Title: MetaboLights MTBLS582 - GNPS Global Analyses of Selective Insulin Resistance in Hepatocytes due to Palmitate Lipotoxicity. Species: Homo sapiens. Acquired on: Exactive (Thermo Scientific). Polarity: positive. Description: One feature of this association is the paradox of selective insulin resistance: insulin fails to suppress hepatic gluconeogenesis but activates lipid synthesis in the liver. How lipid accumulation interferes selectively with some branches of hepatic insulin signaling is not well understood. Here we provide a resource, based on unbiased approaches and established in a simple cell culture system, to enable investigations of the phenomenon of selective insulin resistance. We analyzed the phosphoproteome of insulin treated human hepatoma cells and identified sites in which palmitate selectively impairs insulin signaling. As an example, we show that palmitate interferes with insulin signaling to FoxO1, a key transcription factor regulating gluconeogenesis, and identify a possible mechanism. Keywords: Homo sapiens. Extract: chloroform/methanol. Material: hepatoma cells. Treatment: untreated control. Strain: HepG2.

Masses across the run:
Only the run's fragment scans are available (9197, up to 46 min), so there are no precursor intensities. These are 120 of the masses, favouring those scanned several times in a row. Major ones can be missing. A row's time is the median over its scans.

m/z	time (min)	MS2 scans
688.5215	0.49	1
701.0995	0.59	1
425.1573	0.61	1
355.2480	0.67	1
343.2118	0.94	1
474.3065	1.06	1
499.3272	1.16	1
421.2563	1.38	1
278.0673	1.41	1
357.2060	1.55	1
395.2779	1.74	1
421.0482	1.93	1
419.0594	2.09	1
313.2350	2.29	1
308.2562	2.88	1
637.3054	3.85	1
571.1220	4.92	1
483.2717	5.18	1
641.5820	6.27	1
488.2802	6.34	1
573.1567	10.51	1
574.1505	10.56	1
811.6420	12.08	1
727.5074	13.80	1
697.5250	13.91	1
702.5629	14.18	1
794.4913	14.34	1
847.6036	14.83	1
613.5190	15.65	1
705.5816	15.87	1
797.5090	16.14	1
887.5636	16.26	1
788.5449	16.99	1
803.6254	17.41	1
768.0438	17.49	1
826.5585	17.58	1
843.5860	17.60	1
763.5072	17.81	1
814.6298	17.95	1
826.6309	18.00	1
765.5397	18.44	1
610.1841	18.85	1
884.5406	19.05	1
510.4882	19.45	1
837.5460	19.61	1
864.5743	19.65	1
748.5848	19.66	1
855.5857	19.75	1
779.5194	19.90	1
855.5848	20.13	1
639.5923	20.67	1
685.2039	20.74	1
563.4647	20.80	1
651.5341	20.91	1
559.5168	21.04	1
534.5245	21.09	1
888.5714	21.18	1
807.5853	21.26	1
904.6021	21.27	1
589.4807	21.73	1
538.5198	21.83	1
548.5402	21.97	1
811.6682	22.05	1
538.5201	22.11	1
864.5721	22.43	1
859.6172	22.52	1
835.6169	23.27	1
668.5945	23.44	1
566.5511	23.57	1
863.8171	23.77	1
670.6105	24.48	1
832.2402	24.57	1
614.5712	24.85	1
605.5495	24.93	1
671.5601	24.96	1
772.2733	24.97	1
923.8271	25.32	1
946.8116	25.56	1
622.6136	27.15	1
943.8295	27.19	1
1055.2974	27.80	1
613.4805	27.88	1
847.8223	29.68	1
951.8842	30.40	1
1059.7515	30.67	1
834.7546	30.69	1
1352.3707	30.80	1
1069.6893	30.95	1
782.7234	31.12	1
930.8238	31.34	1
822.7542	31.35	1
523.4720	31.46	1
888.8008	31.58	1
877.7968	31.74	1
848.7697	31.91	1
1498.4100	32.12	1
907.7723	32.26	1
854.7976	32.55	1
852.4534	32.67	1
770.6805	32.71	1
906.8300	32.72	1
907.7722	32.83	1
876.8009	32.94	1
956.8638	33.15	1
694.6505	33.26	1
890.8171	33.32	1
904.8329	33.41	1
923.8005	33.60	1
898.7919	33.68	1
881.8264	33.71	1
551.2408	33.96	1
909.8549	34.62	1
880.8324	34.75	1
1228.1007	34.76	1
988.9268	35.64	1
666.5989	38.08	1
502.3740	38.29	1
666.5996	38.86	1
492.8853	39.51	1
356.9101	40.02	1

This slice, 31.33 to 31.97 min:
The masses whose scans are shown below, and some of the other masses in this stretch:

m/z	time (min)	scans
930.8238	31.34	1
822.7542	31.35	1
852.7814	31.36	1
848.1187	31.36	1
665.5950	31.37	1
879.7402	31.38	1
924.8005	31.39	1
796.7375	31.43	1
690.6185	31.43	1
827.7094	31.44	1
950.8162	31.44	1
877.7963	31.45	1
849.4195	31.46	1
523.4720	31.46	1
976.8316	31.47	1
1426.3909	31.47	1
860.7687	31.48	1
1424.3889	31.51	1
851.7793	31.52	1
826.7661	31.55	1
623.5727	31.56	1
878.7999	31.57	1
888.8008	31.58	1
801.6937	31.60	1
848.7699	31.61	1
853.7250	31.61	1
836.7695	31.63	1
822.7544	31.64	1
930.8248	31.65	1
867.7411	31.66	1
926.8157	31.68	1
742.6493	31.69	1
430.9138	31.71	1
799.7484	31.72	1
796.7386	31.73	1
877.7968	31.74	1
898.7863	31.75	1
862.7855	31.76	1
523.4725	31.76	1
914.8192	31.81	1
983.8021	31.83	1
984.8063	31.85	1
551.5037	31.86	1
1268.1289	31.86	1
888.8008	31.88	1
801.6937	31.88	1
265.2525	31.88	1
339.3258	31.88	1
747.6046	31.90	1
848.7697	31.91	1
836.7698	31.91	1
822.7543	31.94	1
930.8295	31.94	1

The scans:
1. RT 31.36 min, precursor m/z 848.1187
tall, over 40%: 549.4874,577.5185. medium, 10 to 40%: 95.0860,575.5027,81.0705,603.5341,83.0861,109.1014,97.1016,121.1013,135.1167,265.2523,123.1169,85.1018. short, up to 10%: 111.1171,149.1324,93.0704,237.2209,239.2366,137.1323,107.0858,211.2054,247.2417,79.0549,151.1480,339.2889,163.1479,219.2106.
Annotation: Fragments with one fitting formula: 123.1169 C9H15+, 121.1013 C9H13+, 111.1171 C8H15+, 109.1014 C8H13+, 107.0858 C8H11+, 97.1016 C7H13+, 95.0860 C7H11+, 93.0704 C7H9+, 85.1018 C6H13+, 83.0861 C6H11+, 81.0705 C6H9+. No confident formula. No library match.

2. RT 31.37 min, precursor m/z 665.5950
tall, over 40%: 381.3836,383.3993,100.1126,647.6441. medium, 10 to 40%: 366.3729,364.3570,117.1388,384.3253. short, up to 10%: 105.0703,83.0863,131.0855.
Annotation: Fragments with one fitting formula: 117.1388 C6H17N2+, 105.0703 C8H9+, 100.1126 C6H14N+. No confident formula. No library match.

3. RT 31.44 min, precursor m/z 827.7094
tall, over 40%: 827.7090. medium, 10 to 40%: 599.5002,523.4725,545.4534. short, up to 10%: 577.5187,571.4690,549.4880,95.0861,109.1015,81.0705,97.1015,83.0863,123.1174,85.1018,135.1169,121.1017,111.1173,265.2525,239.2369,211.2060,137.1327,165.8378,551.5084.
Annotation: The ion is C51H96NaO6+. Estimated probability 0.99.
Peak formulas, by exact mass:
- 827.7090 precursor
- 577.5187 C35H70NaO4+
- 239.2369 C16H31O+
- 211.2060 C14H27O+
- 137.1327 C10H17+
- 135.1169 C10H15+
- 123.1174 C9H15+
- 121.1017 C9H13+
- 111.1173 C8H15+
- 109.1015 C8H13+
- 97.1015 C7H13+
- 95.0861 C7H11+
- 85.1018 C6H13+
- 83.0863 C6H11+
- 81.0705 C6H9+

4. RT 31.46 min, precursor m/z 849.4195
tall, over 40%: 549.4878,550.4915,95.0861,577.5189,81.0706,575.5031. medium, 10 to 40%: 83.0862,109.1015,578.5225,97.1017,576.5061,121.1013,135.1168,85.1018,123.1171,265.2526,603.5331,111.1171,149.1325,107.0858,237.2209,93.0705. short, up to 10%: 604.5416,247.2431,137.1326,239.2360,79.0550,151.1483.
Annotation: Fragments with one fitting formula: 151.1483 C11H19+, 149.1325 C11H17+, 137.1326 C10H17+, 135.1168 C10H15+, 123.1171 C9H15+, 121.1013 C9H13+, 111.1171 C8H15+, 109.1015 C8H13+, 107.0858 C8H11+, 97.1017 C7H13+, 95.0861 C7H11+, 93.0705 C7H9+, 85.1018 C6H13+, 83.0862 C6H11+, 81.0706 C6H9+, 79.0550 C6H7+. No confident formula. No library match.

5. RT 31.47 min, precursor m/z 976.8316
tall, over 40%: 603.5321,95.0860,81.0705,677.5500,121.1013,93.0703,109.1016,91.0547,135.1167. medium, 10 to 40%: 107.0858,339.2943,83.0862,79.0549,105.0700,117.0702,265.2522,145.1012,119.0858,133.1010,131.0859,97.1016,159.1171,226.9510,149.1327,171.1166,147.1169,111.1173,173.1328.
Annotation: The ion is C63H110NO6+. Estimated probability 0.99.
Peak formulas, by exact mass:
- 339.2943 C24H37N+•
- 173.1328 C13H17+
- 171.1166 C13H15+
- 159.1171 C12H15+
- 149.1327 C11H17+
- 147.1169 C11H15+
- 145.1012 C11H13+
- 135.1167 C10H15+
- 133.1010 C10H13+
- 131.0859 C10H11+
- 121.1013 C9H13+
- 119.0858 C9H11+
- 117.0702 C9H9+
- 111.1173 C8H15+
- 109.1016 C8H13+
- 107.0858 C8H11+
- 105.0700 C8H9+
- 97.1016 C7H13+
- 95.0860 C7H11+
- 93.0703 C7H9+
- 91.0547 C7H7+
- 83.0862 C6H11+
- 81.0705 C6H9+
- 79.0549 C6H7+

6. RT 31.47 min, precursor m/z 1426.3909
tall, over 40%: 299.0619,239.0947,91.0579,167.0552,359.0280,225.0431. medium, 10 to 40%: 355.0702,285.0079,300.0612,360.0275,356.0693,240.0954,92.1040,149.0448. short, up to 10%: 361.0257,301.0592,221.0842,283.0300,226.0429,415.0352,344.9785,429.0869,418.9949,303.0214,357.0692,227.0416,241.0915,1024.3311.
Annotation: Reads as siloxane background ion. Estimated probability 0.95.

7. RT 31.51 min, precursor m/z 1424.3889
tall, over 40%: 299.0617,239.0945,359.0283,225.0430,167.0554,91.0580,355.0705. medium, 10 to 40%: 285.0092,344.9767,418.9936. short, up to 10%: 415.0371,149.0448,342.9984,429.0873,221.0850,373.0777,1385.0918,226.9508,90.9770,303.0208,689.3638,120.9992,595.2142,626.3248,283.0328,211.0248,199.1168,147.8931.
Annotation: Reads as siloxane background ion. Estimated probability 0.95.

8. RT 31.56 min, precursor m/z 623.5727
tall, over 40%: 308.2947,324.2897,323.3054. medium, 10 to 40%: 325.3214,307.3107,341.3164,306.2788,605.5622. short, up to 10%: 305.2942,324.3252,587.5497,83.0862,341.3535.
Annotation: Likely formula C38H74N2O4 ([M+H]+, ion C38H75N2O4+).

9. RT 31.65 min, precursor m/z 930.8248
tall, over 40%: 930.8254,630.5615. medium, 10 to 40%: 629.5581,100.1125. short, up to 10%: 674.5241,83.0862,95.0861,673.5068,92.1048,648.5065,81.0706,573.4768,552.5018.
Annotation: Fragments with one fitting formula: 100.1125 C6H14N+, 95.0861 C7H11+, 83.0862 C6H11+. No confident formula. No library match.

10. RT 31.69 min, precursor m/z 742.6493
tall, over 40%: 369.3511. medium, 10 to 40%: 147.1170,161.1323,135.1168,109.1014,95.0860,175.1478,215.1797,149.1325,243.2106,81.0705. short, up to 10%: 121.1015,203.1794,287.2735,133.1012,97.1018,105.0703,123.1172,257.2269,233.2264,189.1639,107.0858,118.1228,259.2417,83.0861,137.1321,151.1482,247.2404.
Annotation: Level 3: CE 24:6 | C51H80O2 | [M+NH4]+. Double-bond position and branching are not determined.
Peak formulas, by exact mass:
- 287.2735 C21H35+
- 257.2269 C19H29+
- 233.2264 C17H29+
- 215.1797 C16H23+
- 203.1794 C15H23+
- 189.1639 C14H21+
- 175.1478 C13H19+
- 161.1323 C12H17+
- 149.1325 C11H17+
- 147.1170 C11H15+
- 135.1168 C10H15+
- 133.1012 C10H13+
- 123.1172 C9H15+
- 121.1015 C9H13+
- 109.1014 C8H13+
- 105.0703 C8H9+
- 97.1018 C7H13+
- 95.0860 C7H11+
- 81.0705 C6H9+

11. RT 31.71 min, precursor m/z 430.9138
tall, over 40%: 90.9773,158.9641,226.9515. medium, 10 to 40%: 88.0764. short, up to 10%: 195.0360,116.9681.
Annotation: Reads as salt cluster ion. Estimated probability 0.84.

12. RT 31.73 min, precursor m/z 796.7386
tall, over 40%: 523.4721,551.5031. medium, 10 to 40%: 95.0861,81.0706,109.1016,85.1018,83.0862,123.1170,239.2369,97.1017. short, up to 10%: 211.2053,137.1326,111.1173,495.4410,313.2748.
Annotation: triacylglycerol; TG 46:0; C49H94O6; [M+NH4]+.
Peak formulas, by exact mass:
- 239.2369 C16H31O+
- 137.1326 C10H17+
- 123.1170 C9H15+
- 109.1016 C8H13+
- 97.1017 C7H13+
- 95.0861 C7H11+
- 85.1018 C6H13+
- 83.0862 C6H11+
- 81.0706 C6H9+

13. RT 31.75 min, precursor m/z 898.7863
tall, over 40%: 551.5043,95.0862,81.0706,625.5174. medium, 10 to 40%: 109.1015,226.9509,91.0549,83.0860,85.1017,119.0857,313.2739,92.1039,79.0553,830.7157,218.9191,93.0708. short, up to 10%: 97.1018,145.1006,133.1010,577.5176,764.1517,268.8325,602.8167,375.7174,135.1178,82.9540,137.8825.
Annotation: triacylglycerol; TG 54:5; C57H100O6; [M+NH4]+.
Peak formulas, by exact mass:
- 830.7157 C56H94O4+•
- 551.5043 C35H67O4+
- 313.2739 C19H37O3+
- 135.1178 C10H15+
- 133.1010 C10H13+
- 119.0857 C9H11+
- 109.1015 C8H13+
- 97.1018 C7H13+
- 95.0862 C7H11+
- 93.0708 C7H9+
- 91.0549 C7H7+
- 85.1017 C6H13+
- 83.0860 C6H11+
- 81.0706 C6H9+
- 79.0553 C6H7+

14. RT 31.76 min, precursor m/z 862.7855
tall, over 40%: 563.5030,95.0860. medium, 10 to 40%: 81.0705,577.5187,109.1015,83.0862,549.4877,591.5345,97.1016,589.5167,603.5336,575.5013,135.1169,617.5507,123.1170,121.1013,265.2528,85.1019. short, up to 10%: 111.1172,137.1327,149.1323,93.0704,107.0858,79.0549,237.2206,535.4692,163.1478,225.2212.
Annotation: Lipid: TG 51:2 (C54H100O6, [M+NH4]+).
Peak formulas, by exact mass:
- 617.5507 C40H73O4+
- 265.2528 C18H33O+
- 149.1323 C11H17+
- 137.1327 C10H17+
- 135.1169 C10H15+
- 123.1170 C9H15+
- 121.1013 C9H13+
- 111.1172 C8H15+
- 109.1015 C8H13+
- 107.0858 C8H11+
- 97.1016 C7H13+
- 95.0860 C7H11+
- 93.0704 C7H9+
- 85.1019 C6H13+
- 83.0862 C6H11+
- 81.0705 C6H9+
- 79.0549 C6H7+

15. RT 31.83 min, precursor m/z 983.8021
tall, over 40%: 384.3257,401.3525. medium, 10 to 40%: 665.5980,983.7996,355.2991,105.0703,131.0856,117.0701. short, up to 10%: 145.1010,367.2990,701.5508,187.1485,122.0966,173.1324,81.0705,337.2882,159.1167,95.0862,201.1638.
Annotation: Tentative composition C63H108NaO6+.
Peak formulas, by exact mass:
- 983.7996 precursor
- 367.2990 C24H40NaO+
- 355.2991 C23H40NaO+
- 145.1010 C11H13+
- 131.0856 C10H11+
- 117.0701 C9H9+
- 105.0703 C8H9+

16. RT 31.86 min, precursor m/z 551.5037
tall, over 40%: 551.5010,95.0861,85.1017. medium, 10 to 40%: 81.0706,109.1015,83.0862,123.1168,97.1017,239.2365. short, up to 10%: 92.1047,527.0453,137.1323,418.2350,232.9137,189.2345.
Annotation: Tentative composition C35H67O4+. Estimated probability 0.70.
Peak formulas, by exact mass:
- 551.5010 precursor
- 137.1323 C10H17+
- 123.1168 C9H15+
- 109.1015 C8H13+
- 97.1017 C7H13+
- 95.0861 C7H11+
- 85.1017 C6H13+
- 83.0862 C6H11+
- 81.0706 C6H9+

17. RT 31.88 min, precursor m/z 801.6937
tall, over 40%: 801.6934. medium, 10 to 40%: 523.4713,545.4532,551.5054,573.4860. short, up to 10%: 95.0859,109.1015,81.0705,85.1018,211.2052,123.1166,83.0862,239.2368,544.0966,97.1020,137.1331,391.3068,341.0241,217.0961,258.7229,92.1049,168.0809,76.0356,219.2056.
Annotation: Likely formula C49H94O6 ([M+Na]+, ion C49H94NaO6+). Estimated probability 0.95. Class: Glycerolipids.
Peak formulas, by exact mass:
- 801.6934 precursor
- 573.4860 C35H66NaO4+
- 551.5054 C35H67O4+
- 523.4713 C31H64NaO4+
- 137.1331 C10H17+
- 123.1166 C9H15+
- 109.1015 C8H13+
- 97.1020 C7H13+
- 95.0859 C7H11+
- 85.1018 C6H13+
- 83.0862 C6H11+
- 81.0705 C6H9+

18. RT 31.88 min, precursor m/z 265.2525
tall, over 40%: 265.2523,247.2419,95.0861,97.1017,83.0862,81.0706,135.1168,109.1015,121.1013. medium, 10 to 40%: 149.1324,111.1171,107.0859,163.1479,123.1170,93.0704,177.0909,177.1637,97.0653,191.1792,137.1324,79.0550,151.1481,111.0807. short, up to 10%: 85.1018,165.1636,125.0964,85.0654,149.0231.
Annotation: The ion is C18H33O+. Estimated probability 1.00.
Peak formulas, by exact mass:
- 265.2523 precursor
- 191.1792 C14H23+ loss of C4H10O
- 177.1637 C13H21+ loss of C5H12O
- 165.1636 C12H21+ loss of C6H12O
- 163.1479 C12H19+ loss of C6H14O
- 151.1481 C11H19+ loss of C7H14O
- 149.1324 C11H17+ loss of C7H16O
- 137.1324 C10H17+ loss of C8H16O
- 135.1168 C10H15+ loss of C8H18O
- 125.0964 C8H13O+ loss of C10H20
- 123.1170 C9H15+ loss of C9H18O
- 121.1013 C9H13+ loss of C9H20O
- 111.1171 C8H15+ loss of C10H18O
- 111.0807 C7H11O+ loss of C11H22
- 109.1015 C8H13+ loss of C10H20O
- 107.0859 C8H11+ loss of C10H22O
- 97.1017 C7H13+ loss of C11H20O
- 97.0653 C6H9O+ loss of C12H24
- 95.0861 C7H11+ loss of C11H22O
- 93.0704 C7H9+ loss of C11H24O
- 85.1018 C6H13+ loss of C12H20O
- 85.0654 C5H9O+ loss of C13H24
- 83.0862 C6H11+ loss of C12H22O
- 81.0706 C6H9+ loss of C12H24O
- 79.0550 C6H7+ loss of C12H26O

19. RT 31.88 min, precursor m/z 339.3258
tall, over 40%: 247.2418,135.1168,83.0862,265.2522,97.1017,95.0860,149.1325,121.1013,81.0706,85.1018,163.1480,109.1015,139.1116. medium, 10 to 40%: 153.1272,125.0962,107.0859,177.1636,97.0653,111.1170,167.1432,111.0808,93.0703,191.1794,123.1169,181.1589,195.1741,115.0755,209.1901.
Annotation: The ion is C22H43O2+. Estimated probability 1.00. Class: Fatty Acyls.
Peak formulas, by exact mass:
- 209.1901 C14H25O+ loss of C8H18O
- 195.1741 C13H23O+ loss of C9H20O
- 181.1589 C12H21O+ loss of C10H22O
- 177.1636 C13H21+
- 167.1432 C11H19O+ loss of C11H24O
- 163.1480 C12H19+
- 153.1272 C10H17O+ loss of C12H26O
- 149.1325 C11H17+
- 139.1116 C9H15O+
- 135.1168 C10H15+
- 125.0962 C8H13O+
- 123.1169 C9H15+
- 121.1013 C9H13+
- 115.0755 C6H11O2+
- 111.1170 C8H15+
- 111.0808 C7H11O+
- 109.1015 C8H13+
- 107.0859 C8H11+
- 97.1017 C7H13+
- 97.0653 C6H9O+
- 95.0860 C7H11+
- 93.0703 C7H9+
- 85.1018 C6H13+
- 83.0862 C6H11+
- 81.0706 C6H9+

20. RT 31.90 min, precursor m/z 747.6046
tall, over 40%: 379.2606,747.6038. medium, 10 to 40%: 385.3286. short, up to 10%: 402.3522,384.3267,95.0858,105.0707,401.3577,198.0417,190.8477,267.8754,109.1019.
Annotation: Tentative composition C51H80NaO2+. Another ion of the same compound would help confirm this.

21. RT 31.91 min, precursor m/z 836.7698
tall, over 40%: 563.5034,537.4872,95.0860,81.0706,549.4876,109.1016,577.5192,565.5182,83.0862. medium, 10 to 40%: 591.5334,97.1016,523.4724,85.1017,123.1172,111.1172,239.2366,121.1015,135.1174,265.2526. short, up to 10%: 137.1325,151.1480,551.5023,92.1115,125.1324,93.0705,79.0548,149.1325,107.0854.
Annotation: [M+NH4]+ of TG 49:1, C52H98O6 (rule-based lipid annotation).
Peak formulas, by exact mass:
- 577.5192 C37H69O4+
- 523.4724 C33H63O4+
- 265.2526 C18H33O+
- 151.1480 C11H19+
- 137.1325 C10H17+
- 135.1174 C10H15+
- 123.1172 C9H15+
- 121.1015 C9H13+
- 111.1172 C8H15+
- 109.1016 C8H13+
- 97.1016 C7H13+
- 95.0860 C7H11+
- 85.1017 C6H13+
- 83.0862 C6H11+
- 81.0706 C6H9+

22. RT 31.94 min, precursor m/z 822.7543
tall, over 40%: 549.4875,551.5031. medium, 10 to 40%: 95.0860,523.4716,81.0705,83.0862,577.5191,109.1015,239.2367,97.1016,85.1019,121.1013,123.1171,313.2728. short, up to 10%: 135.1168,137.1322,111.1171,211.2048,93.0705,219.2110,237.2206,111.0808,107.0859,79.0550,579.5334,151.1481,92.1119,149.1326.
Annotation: [M+NH4]+ of TG 48:1, C51H96O6 (rule-based lipid annotation).
Peak formulas, by exact mass:
- 137.1322 C10H17+
- 135.1168 C10H15+
- 123.1171 C9H15+
- 121.1013 C9H13+
- 111.1171 C8H15+
- 109.1015 C8H13+
- 97.1016 C7H13+
- 95.0860 C7H11+
- 85.1019 C6H13+
- 83.0862 C6H11+
- 81.0705 C6H9+

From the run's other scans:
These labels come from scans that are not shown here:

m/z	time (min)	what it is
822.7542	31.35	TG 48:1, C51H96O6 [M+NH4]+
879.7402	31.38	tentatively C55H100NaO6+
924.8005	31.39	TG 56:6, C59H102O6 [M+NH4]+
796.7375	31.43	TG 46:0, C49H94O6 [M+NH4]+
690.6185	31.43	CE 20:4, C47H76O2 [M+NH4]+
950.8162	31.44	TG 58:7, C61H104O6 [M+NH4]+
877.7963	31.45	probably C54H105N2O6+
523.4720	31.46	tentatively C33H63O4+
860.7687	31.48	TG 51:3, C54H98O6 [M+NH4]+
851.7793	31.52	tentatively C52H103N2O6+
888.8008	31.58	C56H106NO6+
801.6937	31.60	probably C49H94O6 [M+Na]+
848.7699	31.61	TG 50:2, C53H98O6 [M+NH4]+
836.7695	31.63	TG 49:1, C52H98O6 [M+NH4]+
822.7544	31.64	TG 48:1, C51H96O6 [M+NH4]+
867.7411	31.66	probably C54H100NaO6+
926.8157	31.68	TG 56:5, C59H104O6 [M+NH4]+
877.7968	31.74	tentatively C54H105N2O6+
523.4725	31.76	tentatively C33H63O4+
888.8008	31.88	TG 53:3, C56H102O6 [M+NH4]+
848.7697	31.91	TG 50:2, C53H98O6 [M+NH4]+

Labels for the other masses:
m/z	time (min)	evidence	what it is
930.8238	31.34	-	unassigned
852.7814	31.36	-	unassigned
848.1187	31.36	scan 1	unassigned
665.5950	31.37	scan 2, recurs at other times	unassigned (perhaps background, or a peak's tail)
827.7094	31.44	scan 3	C51H96NaO6+
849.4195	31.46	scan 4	unassigned
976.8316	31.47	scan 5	C63H110NO6+
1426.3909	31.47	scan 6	probably a siloxane background ion
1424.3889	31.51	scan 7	probably a siloxane background ion
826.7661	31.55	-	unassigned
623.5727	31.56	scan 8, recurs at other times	probably C38H74N2O4 [M+H]+ (perhaps background, or a peak's tail)
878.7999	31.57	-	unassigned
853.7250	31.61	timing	probably [M+Na]+ of the molecule that gives 848.7699 (TG 50:2)
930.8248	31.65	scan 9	unassigned
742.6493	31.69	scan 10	CE 24:6, C51H80O2 [M+NH4]+
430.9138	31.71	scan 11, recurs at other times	probably a salt cluster ion (perhaps background, or a peak's tail)
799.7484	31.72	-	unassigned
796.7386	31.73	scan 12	TG 46:0, C49H94O6 [M+NH4]+
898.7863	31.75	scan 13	TG 54:5, C57H100O6 [M+NH4]+
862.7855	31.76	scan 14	TG 51:2, C54H100O6 [M+NH4]+
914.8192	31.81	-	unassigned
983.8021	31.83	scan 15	tentatively C63H108NaO6+
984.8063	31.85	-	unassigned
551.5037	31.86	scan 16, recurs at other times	tentatively C35H67O4+ (perhaps background, or a peak's tail)
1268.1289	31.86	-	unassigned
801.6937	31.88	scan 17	probably C49H94O6 [M+Na]+
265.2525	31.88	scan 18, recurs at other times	C18H33O+ (perhaps background, or a peak's tail)
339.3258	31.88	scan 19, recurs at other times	C22H43O2+ (perhaps background, or a peak's tail)
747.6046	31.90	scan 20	tentatively C51H80NaO2+
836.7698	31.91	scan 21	TG 49:1, C52H98O6 [M+NH4]+
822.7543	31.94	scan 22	TG 48:1, C51H96O6 [M+NH4]+
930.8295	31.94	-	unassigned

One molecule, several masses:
- At 31.61 min, 2 masses probably come from one molecule, TG 50:2 (C53H98O6): 848.7699 [M+NH4]+ and 853.7250 [M+Na]+.